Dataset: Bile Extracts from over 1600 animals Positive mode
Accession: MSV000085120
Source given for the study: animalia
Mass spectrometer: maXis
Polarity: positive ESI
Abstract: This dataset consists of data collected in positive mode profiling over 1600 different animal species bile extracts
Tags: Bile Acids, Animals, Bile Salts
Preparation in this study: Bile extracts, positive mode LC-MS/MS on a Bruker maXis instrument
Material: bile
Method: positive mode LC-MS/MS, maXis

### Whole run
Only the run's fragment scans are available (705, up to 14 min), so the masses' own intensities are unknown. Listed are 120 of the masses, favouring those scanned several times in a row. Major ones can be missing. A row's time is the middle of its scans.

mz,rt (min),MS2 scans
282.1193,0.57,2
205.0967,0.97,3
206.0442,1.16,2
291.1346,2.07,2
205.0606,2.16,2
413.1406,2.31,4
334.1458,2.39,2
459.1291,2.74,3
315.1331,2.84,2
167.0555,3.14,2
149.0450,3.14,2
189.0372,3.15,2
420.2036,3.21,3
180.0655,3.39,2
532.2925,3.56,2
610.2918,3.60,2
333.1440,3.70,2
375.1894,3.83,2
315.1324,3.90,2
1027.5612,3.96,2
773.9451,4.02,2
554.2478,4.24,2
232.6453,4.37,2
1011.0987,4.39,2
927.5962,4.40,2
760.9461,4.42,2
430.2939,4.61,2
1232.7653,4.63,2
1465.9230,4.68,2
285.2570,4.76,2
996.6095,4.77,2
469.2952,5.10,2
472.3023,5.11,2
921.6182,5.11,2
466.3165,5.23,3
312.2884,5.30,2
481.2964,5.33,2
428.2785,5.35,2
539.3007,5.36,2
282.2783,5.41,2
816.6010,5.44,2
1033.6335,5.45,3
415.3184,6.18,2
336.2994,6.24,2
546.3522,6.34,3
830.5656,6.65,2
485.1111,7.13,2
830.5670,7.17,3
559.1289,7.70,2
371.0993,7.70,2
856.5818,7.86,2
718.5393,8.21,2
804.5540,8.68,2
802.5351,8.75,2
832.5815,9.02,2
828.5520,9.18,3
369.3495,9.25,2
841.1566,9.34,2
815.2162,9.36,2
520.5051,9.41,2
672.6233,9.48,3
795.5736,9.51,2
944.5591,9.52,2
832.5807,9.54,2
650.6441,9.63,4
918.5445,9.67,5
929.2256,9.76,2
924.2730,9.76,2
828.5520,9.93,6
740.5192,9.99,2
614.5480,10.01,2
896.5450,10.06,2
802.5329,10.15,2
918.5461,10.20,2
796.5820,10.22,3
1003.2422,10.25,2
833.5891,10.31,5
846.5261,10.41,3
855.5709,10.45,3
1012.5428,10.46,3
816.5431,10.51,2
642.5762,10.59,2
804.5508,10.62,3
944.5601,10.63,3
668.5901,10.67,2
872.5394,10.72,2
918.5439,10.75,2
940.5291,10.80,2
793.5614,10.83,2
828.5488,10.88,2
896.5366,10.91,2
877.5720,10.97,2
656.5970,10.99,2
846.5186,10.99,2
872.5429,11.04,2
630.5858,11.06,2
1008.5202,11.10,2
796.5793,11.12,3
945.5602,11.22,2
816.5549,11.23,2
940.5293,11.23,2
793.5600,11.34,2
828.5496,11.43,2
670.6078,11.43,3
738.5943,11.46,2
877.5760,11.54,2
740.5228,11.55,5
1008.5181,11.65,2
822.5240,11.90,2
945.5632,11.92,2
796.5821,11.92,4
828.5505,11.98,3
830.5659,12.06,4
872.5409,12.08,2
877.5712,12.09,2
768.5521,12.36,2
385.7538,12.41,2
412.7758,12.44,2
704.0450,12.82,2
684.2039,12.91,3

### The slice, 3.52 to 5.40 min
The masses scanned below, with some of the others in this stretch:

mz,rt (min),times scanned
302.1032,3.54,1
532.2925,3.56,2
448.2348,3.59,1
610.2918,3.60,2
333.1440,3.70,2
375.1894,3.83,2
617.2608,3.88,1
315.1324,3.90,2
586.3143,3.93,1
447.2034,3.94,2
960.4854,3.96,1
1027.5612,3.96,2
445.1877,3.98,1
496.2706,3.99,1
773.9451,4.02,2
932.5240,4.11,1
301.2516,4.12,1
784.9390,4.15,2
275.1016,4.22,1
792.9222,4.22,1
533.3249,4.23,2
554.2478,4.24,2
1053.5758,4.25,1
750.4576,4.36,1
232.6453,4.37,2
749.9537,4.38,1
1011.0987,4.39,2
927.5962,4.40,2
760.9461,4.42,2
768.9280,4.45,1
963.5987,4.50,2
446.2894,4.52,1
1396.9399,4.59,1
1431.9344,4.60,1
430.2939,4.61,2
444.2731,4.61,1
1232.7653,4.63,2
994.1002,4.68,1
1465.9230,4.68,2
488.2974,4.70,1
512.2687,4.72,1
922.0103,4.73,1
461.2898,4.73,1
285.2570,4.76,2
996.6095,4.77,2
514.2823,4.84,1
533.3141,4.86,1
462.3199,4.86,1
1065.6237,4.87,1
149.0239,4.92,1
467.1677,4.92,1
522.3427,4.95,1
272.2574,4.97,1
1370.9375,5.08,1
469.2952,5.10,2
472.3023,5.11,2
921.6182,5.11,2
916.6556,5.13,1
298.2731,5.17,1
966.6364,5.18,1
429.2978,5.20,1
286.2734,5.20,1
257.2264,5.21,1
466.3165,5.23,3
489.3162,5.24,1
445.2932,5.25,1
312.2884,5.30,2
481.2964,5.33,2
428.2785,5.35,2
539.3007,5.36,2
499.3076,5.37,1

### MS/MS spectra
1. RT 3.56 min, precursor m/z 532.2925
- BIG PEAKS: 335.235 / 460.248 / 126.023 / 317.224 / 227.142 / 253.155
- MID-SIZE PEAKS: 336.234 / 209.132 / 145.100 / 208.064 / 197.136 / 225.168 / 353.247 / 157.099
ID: Likely formula C26H45NO8S ([M+H]+, ion C26H46NO8S+).
Structure candidates for C26H45NO8S [M+H]+, most likely first: CC(CCC(=O)NCCS(=O)(=O)O)C1CCC2(O)C3C(O)CC4CC(O)CC(O)C4(C)C3CCC12C: 4%; CC(CCC(=O)NCCS(=O)(=O)O)C1CCC2C3C(O)C(O)C4CC(O)CCC4(C)C3CC(O)C12C (in silico): 3%; CC(CCC(=O)NCCS(=O)(=O)O)C1CCC2C3C(O)CC4CC(O)CC(O)C4(C)C3CC(O)C12C (in silico): 3%; something else: 90%
Peak assignments: m/z 126.023 C2H8NO3S+; m/z 145.100 C11H13+; m/z 197.136 C12H21S+; m/z 208.064 C7H14NO4S+; m/z 209.132 C16H17+; m/z 225.168 C14H25S+; m/z 227.142 C16H19O+; m/z 317.224 C24H29+; m/z 335.235 C24H31O+; m/z 353.247 C24H33O2+

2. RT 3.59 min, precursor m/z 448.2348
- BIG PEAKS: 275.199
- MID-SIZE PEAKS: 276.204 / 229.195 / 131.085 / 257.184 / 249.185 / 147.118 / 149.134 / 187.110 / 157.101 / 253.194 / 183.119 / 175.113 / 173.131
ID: Fragments with one fitting formula: 157.101 C12H13+.

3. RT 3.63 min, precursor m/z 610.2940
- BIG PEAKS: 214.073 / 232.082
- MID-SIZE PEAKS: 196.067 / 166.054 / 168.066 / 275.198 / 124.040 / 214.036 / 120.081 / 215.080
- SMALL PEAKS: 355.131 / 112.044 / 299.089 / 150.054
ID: Fragments with one fitting formula: 120.081 C8H10N+.

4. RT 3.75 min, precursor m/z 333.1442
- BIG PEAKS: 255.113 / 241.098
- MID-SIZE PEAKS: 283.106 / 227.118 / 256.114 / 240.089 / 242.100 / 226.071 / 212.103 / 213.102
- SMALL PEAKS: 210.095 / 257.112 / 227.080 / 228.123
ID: Likely formula C17H20N2O5 ([M+H]+, ion C17H21N2O5+).
Peak assignments: m/z 213.102 C13H13N2O+ (loss of C4H8O4); m/z 226.071 C10H12NO5+ (loss of C7H9N); m/z 227.080 C13H11N2O2+ (loss of C4H10O3); m/z 227.118 C14H15N2O+ (loss of C3H6O4); m/z 241.098 C14H13N2O2+ (loss of C3H8O3); m/z 255.113 C15H15N2O2+ (loss of C2H6O3); m/z 257.112 C11H17N2O5+ (loss of C6H4); m/z 283.106 C16H15N2O3+

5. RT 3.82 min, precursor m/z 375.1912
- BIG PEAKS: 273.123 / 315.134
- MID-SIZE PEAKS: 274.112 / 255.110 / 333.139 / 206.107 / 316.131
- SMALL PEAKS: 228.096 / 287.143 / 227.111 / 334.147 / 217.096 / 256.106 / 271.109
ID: The ion is C20H27N2O5+.
Peak assignments: m/z 217.096 C12H13N2O2+ (loss of C8H14O3); m/z 271.109 C15H15N2O3+ (loss of C5H12O2); m/z 273.123 C15H17N2O3+ (loss of C5H10O2); m/z 315.134 C17H19N2O4+ (loss of C3H8O)

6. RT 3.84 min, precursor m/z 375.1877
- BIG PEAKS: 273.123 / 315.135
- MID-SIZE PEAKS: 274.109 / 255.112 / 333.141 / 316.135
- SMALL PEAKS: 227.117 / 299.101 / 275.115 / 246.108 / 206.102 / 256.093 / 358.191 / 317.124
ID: The ion is C20H27N2O5+.
Peak assignments: m/z 206.102 C8H16NO5+ (loss of C12H11N); m/z 227.117 C14H15N2O+ (loss of C6H12O4); m/z 255.112 C15H15N2O2+ (loss of C5H12O3); m/z 273.123 C15H17N2O3+ (loss of C5H10O2); m/z 274.109 C15H16NO4+ (loss of C5H11NO); m/z 315.135 C17H19N2O4+ (loss of C3H8O)

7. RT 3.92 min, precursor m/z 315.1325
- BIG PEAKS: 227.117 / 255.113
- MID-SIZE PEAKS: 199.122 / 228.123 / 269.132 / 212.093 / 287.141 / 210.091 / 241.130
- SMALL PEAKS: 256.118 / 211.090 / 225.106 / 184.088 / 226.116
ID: Likely formula C17H18N2O4 ([M+H]+, ion C17H19N2O4+).
Peak assignments: m/z 199.122 C13H15N2+ (loss of C4H4O4); m/z 210.091 C14H12NO+ (loss of C3H7NO3); m/z 227.117 C14H15N2O+ (loss of C3H4O3); m/z 255.113 C15H15N2O2+ (loss of C2H4O2); m/z 287.141 C16H19N2O3+ (loss of CO)

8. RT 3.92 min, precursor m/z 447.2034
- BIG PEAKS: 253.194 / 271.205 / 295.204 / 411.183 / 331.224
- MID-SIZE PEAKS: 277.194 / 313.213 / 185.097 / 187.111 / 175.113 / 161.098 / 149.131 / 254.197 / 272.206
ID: Likely formula C21H34O8S ([M+H]+, ion C21H35O8S+). Likely class: Steroids and steroid derivatives.
Peak assignments: m/z 149.131 C11H17+; m/z 161.098 C8H17OS+; m/z 175.113 C12H15O+; m/z 185.097 C13H13O+; m/z 187.111 C13H15O+; m/z 253.194 C19H25+; m/z 271.205 C19H27O+; m/z 411.183 C21H31O6S+ (loss of 2 H2O)

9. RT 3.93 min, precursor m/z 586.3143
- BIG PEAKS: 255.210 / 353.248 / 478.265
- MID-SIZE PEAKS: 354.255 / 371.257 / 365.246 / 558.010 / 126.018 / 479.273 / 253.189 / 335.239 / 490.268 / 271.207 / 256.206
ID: Unassigned.

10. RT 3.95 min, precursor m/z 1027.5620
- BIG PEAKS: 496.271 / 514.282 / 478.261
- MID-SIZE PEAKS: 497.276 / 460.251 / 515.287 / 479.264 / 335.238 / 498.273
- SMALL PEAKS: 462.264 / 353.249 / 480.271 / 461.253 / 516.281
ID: The ion is C52H87N2O14S2+.

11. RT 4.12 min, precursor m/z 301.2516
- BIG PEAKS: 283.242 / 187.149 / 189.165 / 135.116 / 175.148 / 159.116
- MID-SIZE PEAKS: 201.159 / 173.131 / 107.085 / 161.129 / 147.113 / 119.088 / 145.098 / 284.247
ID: The ion is C21H33O+.
Peak assignments: m/z 107.085 C8H11+ (loss of C13H22O); m/z 135.116 C10H15+ (loss of C11H18O); m/z 159.116 C12H15+ (loss of C9H18O); m/z 173.131 C13H17+ (loss of C8H16O); m/z 175.148 C13H19+ (loss of C8H14O); m/z 187.149 C14H19+ (loss of C7H14O); m/z 189.165 C14H21+ (loss of C7H12O); m/z 283.242 C21H31+ (loss of H2O)

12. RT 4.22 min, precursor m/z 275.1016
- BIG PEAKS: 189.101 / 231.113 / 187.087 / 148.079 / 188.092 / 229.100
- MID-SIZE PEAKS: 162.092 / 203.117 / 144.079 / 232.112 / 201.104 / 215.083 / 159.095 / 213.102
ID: Tentative composition C14H15N2O4+.
Peak assignments: m/z 144.079 C10H10N+ (loss of C4H5NO4); m/z 162.092 C10H12NO+ (loss of C4H3NO3); m/z 187.087 C11H11N2O+ (loss of C3H4O3); m/z 189.101 C11H13N2O+ (loss of C3H2O3); m/z 203.117 C12H15N2O+ (loss of C2O3); m/z 213.102 C13H13N2O+ (loss of CH2O3); m/z 215.083 C12H11N2O2+ (loss of C2H4O2); m/z 231.113 C13H15N2O2+ (loss of CO2)

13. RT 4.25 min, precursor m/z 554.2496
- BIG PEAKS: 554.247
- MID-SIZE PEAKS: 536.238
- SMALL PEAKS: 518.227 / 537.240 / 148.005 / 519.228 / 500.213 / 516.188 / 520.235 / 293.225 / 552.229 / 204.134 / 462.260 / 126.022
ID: Tentative composition C29H36N3O8+. A better scan would help confirm this.
Peak assignments: m/z 204.134 C8H18N3O3+; m/z 518.227 C29H32N3O6+ (loss of 2 H2O); m/z 536.238 C29H34N3O7+ (loss of H2O); m/z 554.247 C29H36N3O8+ (precursor)

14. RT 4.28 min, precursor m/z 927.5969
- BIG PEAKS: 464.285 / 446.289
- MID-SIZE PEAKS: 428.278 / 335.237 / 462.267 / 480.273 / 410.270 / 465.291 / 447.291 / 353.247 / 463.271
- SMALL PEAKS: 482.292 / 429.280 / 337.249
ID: Tentative composition C52H83N2O12+. Another ion of the same compound would help confirm this.
Peak assignments: m/z 335.237 C24H31O+; m/z 353.247 C24H33O2+; m/z 410.270 C26H36NO3+; m/z 428.278 C26H38NO4+; m/z 446.289 C26H40NO5+; m/z 464.285 C22H42NO9+; m/z 480.273 C29H38NO5+

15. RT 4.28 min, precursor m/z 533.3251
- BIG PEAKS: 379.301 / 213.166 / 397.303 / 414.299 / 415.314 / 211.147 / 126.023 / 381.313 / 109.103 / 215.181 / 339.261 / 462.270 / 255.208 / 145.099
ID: [M+NH4]+ of C26H45NO7S; best candidate, uncertain: CC(CC(O)C(=O)NCCS(=O)(=O)O)C1CCC2C3C(O)CC4CC(O)CCC4(C)C3CCC12C. A better scan would help confirm this.
Structure candidates for C26H45NO7S [M+NH4]+, most likely first: CC(CC(O)C(=O)NCCS(=O)(=O)O)C1CCC2C3C(O)CC4CC(O)CCC4(C)C3CCC12C: 51%; CC(CCC(=O)NCCS(=O)(=O)O)C1CCC2C3CC(O)C4CC(O)CCC4(C)C3CC(O)C12C: 5%; Taurocholic acid, CC(CCC(=O)NCCS(=O)(=O)O)C1CCC2C3C(O)CC4CC(O)CCC4(C)C3CC(O)C12C: 3%; something else: 41%
Peak assignments: m/z 126.023 C2H8NO3S+; m/z 211.147 C16H19+; m/z 213.166 C13H25S+; m/z 339.261 C19H35N2O3+ (loss of C7H14O4S); m/z 381.313 C22H41N2O3+ (loss of C4H8O4S); m/z 397.303 C22H41N2O4+ (loss of C4H8O3S); m/z 415.314 C22H43N2O5+ (loss of C4H6O2S); m/z 462.270 C26H40NO4S+

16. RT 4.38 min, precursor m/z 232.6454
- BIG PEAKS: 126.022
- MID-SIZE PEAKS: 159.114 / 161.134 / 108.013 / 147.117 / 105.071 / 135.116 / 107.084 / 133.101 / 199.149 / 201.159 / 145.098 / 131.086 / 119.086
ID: No confident match or formula.

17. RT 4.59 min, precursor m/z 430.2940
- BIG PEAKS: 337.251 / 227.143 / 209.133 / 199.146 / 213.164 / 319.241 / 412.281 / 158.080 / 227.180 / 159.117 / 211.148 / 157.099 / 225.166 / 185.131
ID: The ion is C26H40NO4+.
Peak assignments: m/z 158.080 C7H12NO3+; m/z 159.117 C12H15+; m/z 185.131 C14H17+; m/z 199.146 C15H19+; m/z 209.133 C16H17+; m/z 211.148 C16H19+; m/z 213.164 C16H21+; m/z 227.143 C16H19O+; m/z 227.180 C17H23+; m/z 319.241 C24H31+; m/z 337.251 C24H33O+ (loss of C2H7NO3); m/z 412.281 C26H38NO3+ (loss of H2O)

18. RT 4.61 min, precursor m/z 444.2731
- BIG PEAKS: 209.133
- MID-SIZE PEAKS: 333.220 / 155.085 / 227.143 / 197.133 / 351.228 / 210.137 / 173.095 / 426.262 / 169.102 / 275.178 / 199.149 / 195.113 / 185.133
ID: The ion is C26H38NO5+.
Peak assignments: m/z 155.085 C12H11+; m/z 169.102 C13H13+; m/z 173.095 C12H13O+; m/z 185.133 C14H17+; m/z 197.133 C15H17+; m/z 199.149 C15H19+; m/z 209.133 C16H17+; m/z 227.143 C16H19O+; m/z 333.220 C24H29O+; m/z 426.262 C26H36NO4+ (loss of H2O)

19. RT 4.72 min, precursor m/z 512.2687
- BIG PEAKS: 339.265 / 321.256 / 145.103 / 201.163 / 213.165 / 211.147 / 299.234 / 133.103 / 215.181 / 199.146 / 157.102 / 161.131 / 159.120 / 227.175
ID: Tentative composition C26H42NO7S+.
Structure candidates for C26H41NO7S [M+H]+, most likely first: CC(CCC(=O)NCC(=O)O)C1CCC2C3CC=C4CC(OS(=O)(=O)O)CCC4(C)C3CCC12C: 13%; something else: 87%
Peak assignments: m/z 145.103 C8H17S+; m/z 157.102 C12H13+; m/z 159.120 C9H19S+; m/z 161.131 C12H17+; m/z 199.146 C15H19+; m/z 201.163 C15H21+; m/z 211.147 C16H19+; m/z 299.234 C21H31O+; m/z 321.256 C24H33+; m/z 339.265 C24H35O+ (loss of C2H7NO6S)

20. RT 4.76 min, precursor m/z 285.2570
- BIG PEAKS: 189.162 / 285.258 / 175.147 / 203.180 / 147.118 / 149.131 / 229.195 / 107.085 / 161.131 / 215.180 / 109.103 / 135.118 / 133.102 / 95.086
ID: The ion is C21H33+.
Peak assignments: m/z 95.086 C7H11+ (loss of C14H22); m/z 107.085 C8H11+ (loss of C13H22); m/z 109.103 C8H13+ (loss of C13H20); m/z 133.102 C10H13+ (loss of C11H20); m/z 135.118 C10H15+ (loss of C11H18); m/z 147.118 C11H15+ (loss of C10H18); m/z 149.131 C11H17+ (loss of C10H16); m/z 161.131 C12H17+ (loss of C9H16); m/z 175.147 C13H19+ (loss of C8H14); m/z 189.162 C14H21+ (loss of C7H12); m/z 203.180 C15H23+ (loss of C6H10); m/z 215.180 C16H23+ (loss of C5H10); m/z 229.195 C17H25+ (loss of C4H8); m/z 285.258 C21H33+ (precursor)

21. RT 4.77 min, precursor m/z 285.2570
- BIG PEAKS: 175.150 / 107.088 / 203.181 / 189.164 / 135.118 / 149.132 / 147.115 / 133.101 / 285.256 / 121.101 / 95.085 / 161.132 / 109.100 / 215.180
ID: The ion is C21H33+.
Peak assignments: m/z 95.085 C7H11+ (loss of C14H22); m/z 109.100 C8H13+ (loss of C13H20); m/z 121.101 C9H13+ (loss of C12H20); m/z 133.101 C10H13+ (loss of C11H20); m/z 135.118 C10H15+ (loss of C11H18); m/z 147.115 C11H15+ (loss of C10H18); m/z 149.132 C11H17+ (loss of C10H16); m/z 161.132 C12H17+ (loss of C9H16); m/z 189.164 C14H21+ (loss of C7H12); m/z 215.180 C16H23+ (loss of C5H10); m/z 285.256 C21H33+ (precursor)

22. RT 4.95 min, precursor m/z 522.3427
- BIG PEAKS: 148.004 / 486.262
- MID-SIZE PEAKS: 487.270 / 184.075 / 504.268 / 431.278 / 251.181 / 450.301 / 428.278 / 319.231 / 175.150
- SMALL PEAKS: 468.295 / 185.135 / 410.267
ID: Precursor loses C3H9NO2 to 431.278.

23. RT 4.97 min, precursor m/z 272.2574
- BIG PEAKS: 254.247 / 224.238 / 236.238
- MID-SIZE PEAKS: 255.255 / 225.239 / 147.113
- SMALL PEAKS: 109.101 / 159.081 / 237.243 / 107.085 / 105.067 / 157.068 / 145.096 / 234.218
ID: Likely formula C16H33NO2 ([M+H]+, ion C16H34NO2+).
Peak assignments: m/z 107.085 C8H11+; m/z 109.101 C8H13+; m/z 224.238 C15H30N+ (loss of CH4O2); m/z 236.238 C16H30N+ (loss of 2 H2O); m/z 254.247 C16H32NO+ (loss of H2O)

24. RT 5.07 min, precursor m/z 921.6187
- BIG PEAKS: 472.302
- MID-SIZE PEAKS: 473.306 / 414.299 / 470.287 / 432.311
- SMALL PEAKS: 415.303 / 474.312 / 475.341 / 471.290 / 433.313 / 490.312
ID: The ion is C52H86N2NaO10+.

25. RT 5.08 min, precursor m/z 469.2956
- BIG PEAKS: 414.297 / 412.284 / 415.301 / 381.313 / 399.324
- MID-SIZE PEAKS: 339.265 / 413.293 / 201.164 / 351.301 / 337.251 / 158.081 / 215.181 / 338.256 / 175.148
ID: No annotation.

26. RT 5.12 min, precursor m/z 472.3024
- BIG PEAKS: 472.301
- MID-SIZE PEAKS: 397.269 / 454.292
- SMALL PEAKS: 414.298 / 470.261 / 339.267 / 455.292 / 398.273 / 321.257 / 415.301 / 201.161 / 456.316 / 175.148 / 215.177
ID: [M+Na]+ of C26H43NO5; best candidate, uncertain: glycodeoxycholic acid, CC(CCC(=O)NCC(=O)O)C1CCC2C3CCC4CC(O)CCC4(C)C3CC(O)C12C.
Structure candidates for C26H43NO5 [M+Na]+, most likely first: glycodeoxycholic acid, CC(CCC(=O)NCC(=O)O)C1CCC2C3CCC4CC(O)CCC4(C)C3CC(O)C12C: 62%; CC(CCC(=O)NCC(=O)O)C1CCC2C3C(O)CC4CCCCC4(C)C3CC(O)C12C (in silico): 3%; something else: 35%
Peak assignments: m/z 175.148 C13H19+; m/z 397.269 C24H38NaO3+ (loss of C2H5NO2); m/z 454.292 C26H41NNaO4+ (loss of H2O); m/z 472.301 C26H43NNaO5+ (precursor)

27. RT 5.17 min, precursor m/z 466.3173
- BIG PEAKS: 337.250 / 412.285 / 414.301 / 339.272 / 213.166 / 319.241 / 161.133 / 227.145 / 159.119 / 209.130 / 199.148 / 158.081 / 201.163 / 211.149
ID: Level 3: C26H43NO6 | [M+H]+ | glycocholic acid or isomer | C1(O)CCC2(C)C(C1)CC(O)C1C2CC(O)C2(C)C(C(C)CCC(=O)NCC(=O)O)CCC12 Could also be glycohyocholic acid (CC(CCC(=O)NCC(=O)O)C1CCC2C3C(O)C(O)C4CC(O)CCC4(C)C3CCC12C).
Peak assignments: m/z 158.081 C7H12NO3+; m/z 161.133 C12H17+; m/z 199.148 C15H19+; m/z 201.163 C15H21+; m/z 209.130 C16H17+; m/z 211.149 C16H19+; m/z 319.241 C24H31+; m/z 337.250 C24H33O+; m/z 412.285 C26H38NO3+ (loss of 3 H2O)

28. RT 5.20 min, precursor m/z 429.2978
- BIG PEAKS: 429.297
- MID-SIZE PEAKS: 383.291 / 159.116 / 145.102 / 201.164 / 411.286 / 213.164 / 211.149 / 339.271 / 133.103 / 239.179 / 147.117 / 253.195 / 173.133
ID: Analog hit: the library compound | CC(CCC(=O)N(C)CC(=O)O)C1CCC2C3C(O)CC4CC(O)CCC4(C)C3CCC12C | [M+H-H2O]+ | delta -17.0265 | -H3N. Ion formula C27H41O4+. The scaffold is a hypothesis.
Peak assignments: m/z 145.102 C11H13+; m/z 147.117 C11H15+; m/z 159.116 C12H15+; m/z 173.133 C13H17+; m/z 201.164 C15H21+; m/z 211.149 C16H19+; m/z 213.164 C16H21+; m/z 239.179 C18H23+ (loss of C9H18O4); m/z 253.195 C19H25+ (loss of C8H16O4); m/z 339.271 C24H35O+ (loss of C3H6O3); m/z 411.286 C27H39O3+ (loss of H2O); m/z 429.297 C27H41O4+ (precursor)

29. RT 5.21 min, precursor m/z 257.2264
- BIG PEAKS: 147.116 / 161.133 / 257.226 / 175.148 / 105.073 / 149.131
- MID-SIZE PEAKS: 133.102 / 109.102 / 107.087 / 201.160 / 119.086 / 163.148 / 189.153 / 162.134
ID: The ion is C19H29+.
Structure candidates, most likely first: Androstane-3,17-diol, CC12CCC3C(CCC4CC(O)CCC43C)C1CCC2O as [M+H-2H2O]+: 16%; CC12CCCC1C1CC=C3CC(O)CCC3(C)C1CC2 as [M+H-H2O]+: 9%; CC12CCCC=C1CCC1C2CCC2(C)C(O)CCC12 as [M+H-H2O]+: 9%; something else: 66%
Peak assignments: m/z 107.087 C8H11+ (loss of C11H18); m/z 109.102 C8H13+ (loss of C11H16); m/z 119.086 C9H11+ (loss of C10H18); m/z 133.102 C10H13+ (loss of C9H16); m/z 147.116 C11H15+ (loss of C8H14); m/z 149.131 C11H17+ (loss of C8H12); m/z 161.133 C12H17+ (loss of C7H12); m/z 163.148 C12H19+ (loss of C7H10); m/z 175.148 C13H19+ (loss of C6H10); m/z 257.226 C19H29+ (precursor)

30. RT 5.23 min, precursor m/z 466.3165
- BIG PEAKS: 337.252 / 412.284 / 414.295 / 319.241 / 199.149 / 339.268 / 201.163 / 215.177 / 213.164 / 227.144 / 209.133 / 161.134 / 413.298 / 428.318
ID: Tentative composition C26H44NO6+. Likely class: Steroids and steroid derivatives.
Peak assignments: m/z 199.149 C15H19+; m/z 201.163 C15H21+; m/z 209.133 C16H17+; m/z 213.164 C16H21+; m/z 215.177 C16H23+; m/z 227.144 C16H19O+; m/z 319.241 C24H31+; m/z 337.252 C24H33O+; m/z 339.268 C24H35O+; m/z 412.284 C26H38NO3+ (loss of 3 H2O)

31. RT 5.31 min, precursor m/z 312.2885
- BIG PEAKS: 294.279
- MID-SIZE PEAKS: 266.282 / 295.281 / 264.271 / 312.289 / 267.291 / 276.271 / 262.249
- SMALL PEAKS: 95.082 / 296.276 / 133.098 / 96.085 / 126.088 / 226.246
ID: The ion is C19H38NO2+. A better scan would help confirm this.
Peak assignments: m/z 264.271 C18H34N+ (loss of CH4O2); m/z 266.282 C18H36N+ (loss of CH2O2); m/z 294.279 C19H36NO+ (loss of H2O); m/z 312.289 C19H38NO2+ (precursor)

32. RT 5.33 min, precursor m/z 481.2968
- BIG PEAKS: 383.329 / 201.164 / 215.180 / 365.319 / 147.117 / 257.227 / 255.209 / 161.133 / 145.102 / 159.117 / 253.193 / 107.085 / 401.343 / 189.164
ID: Level 3: related to the [M+H-2H2O]+ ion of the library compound, CC(CCC(CCO)OS(=O)(=O)O)C1CCC2C3C(O)CC4CC(O)CCC4(C)C3CC(O)C12C, with +CH2 -O (-1.9793 Da). That gives C27H45O5S+. The link is tentative.
Peak assignments: m/z 107.085 C8H11+; m/z 145.102 C11H13+; m/z 147.117 C11H15+; m/z 159.117 C12H15+; m/z 161.133 C12H17+; m/z 189.164 C14H21+; m/z 201.164 C15H21+; m/z 215.180 C16H23+; m/z 253.193 C19H25+; m/z 255.209 C19H27+; m/z 257.227 C19H29+; m/z 383.329 C27H43O+ (loss of H2O4S); m/z 401.343 C27H45O2+ (loss of SO3)

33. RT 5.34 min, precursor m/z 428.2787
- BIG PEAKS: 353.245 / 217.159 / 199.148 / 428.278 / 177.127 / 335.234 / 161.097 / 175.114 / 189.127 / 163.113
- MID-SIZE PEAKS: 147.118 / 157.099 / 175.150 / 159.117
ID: The ion is C26H38NO4+.
Structure candidates, most likely first: CC(CCC(=O)NCC(=O)O)C1CCC2C3C=CC4=CC(=O)CCC4(C)C3CCC12C as [M+H]+ (in silico): 9%; CC(CCC(=O)NCC(=O)O)C1CCC2C3C(O)C(O)C4CC(=O)CCC4(C)C3CCC12C as [M+H-2H2O]+ (in silico): 3%; something else: 88%
Peak assignments: m/z 147.118 C11H15+; m/z 159.117 C12H15+; m/z 161.097 C11H13O+; m/z 163.113 C11H15O+; m/z 177.127 C12H17O+; m/z 189.127 C13H17O+; m/z 199.148 C15H19+; m/z 217.159 C15H21O+; m/z 335.234 C24H31O+ (loss of C2H7NO3); m/z 353.245 C24H33O2+ (loss of C2H5NO2); m/z 428.278 C26H38NO4+ (precursor)

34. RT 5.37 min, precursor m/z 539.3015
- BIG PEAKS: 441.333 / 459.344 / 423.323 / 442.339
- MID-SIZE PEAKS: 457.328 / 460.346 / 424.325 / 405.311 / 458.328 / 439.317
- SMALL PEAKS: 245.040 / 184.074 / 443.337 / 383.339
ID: Likely formula C27H48O7S ([M+Na]+, ion C27H48NaO7S+).
Structure candidates for C27H48O7S [M+Na]+, most likely first: CC(C)C(CCC(C)C1CC(O)C2C3CC(O)C4CC(O)CCC4(C)C3CCC12C)OS(=O)(=O)O: 7%; CC(C)C(CCC(C)C1CCC2C3C(O)CC4CC(O)CCC4(C)C3CC(O)C12C)OS(=O)(=O)O (in silico): 3%; something else: 90%
Peak assignments: m/z 423.323 C24H48NaO2S+ (loss of C3O5); m/z 441.333 C27H46NaO3+ (loss of H2O4S); m/z 457.328 C27H46NaO4+ (loss of H2O3S); m/z 459.344 C27H48NaO4+ (loss of SO3)

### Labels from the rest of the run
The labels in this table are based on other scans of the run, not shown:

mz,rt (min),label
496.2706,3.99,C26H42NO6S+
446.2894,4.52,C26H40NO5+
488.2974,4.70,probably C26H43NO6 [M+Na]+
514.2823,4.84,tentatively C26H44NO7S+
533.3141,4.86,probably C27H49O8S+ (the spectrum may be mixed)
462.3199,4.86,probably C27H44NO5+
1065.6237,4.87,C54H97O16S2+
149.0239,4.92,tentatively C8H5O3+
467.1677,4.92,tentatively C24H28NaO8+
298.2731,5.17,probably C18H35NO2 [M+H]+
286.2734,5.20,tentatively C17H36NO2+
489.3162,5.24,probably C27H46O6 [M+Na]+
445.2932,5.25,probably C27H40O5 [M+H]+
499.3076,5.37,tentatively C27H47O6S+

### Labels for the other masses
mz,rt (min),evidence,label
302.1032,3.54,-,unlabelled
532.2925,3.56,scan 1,probably C26H45NO8S [M+H]+
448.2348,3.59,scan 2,unlabelled
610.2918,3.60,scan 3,unlabelled
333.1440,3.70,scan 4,probably C17H20N2O5 [M+H]+
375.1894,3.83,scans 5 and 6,C20H27N2O5+
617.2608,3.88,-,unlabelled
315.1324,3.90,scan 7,probably C17H18N2O4 [M+H]+
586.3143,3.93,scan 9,unlabelled
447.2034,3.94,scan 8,probably C21H34O8S [M+H]+
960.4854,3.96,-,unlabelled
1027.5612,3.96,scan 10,C52H87N2O14S2+
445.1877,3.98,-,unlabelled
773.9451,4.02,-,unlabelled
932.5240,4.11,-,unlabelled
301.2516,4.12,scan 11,C21H33O+
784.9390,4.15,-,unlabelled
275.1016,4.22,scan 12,tentatively C14H15N2O4+
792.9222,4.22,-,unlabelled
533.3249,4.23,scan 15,"tentatively CC(CC(O)C(=O)NCCS(=O)(=O)O)C1CCC2C3C(O)CC4CC(O)CCC4(C)C3CCC12C, C26H45NO7S [M+NH4]+"
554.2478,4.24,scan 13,tentatively C29H36N3O8+
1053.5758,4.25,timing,probably [2M+Na]+ of the molecule that gives 533.3249 (C26H45NO7S)
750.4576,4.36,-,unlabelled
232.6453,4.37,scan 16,unlabelled
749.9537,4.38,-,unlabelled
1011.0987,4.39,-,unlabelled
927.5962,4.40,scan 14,tentatively C52H83N2O12+
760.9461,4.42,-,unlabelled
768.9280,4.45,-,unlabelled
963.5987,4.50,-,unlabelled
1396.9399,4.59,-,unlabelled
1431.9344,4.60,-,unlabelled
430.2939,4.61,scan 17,C26H40NO4+
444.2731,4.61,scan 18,C26H38NO5+
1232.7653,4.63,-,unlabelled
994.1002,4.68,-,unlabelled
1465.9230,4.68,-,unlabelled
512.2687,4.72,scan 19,tentatively C26H42NO7S+
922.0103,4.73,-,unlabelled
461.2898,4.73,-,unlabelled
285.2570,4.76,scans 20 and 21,C21H33+
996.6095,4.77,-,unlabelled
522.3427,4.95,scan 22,unlabelled
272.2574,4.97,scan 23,probably C16H33NO2 [M+H]+
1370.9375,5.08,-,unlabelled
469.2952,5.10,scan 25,unlabelled
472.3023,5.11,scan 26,"tentatively glycodeoxycholic acid, C26H43NO5 [M+Na]+"
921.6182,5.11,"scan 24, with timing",probably [2M+Na]+ of the molecule that gives 472.3023 (tentatively glycodeoxycholic acid)
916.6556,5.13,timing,probably [2M+NH4]+ of the molecule that gives 472.3023 (tentatively glycodeoxycholic acid)
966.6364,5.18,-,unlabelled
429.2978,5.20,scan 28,C27H41O4+
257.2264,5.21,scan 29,C19H29+
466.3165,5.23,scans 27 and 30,"tentatively glycocholic acid or an isomer, C26H43NO6 [M+H]+"
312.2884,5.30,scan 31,probably C19H38NO2+
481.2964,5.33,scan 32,C27H45O5S+
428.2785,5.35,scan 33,C26H38NO4+
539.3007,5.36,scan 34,probably C27H48O7S [M+Na]+

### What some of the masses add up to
- At 4.23 min, 2 masses probably come from one molecule, tentatively CC(CC(O)C(=O)NCCS(=O)(=O)O)C1CCC2C3C(O)CC4CC(O)CCC4(C)C3CCC12C (C26H45NO7S): 533.3249 [M+NH4]+ and 1053.5758 [2M+Na]+.
- At 5.11 min, 3 masses probably come from one molecule, tentatively glycodeoxycholic acid (C26H43NO5): 472.3023 [M+Na]+, 921.6182 [2M+Na]+ and 916.6556 [2M+NH4]+.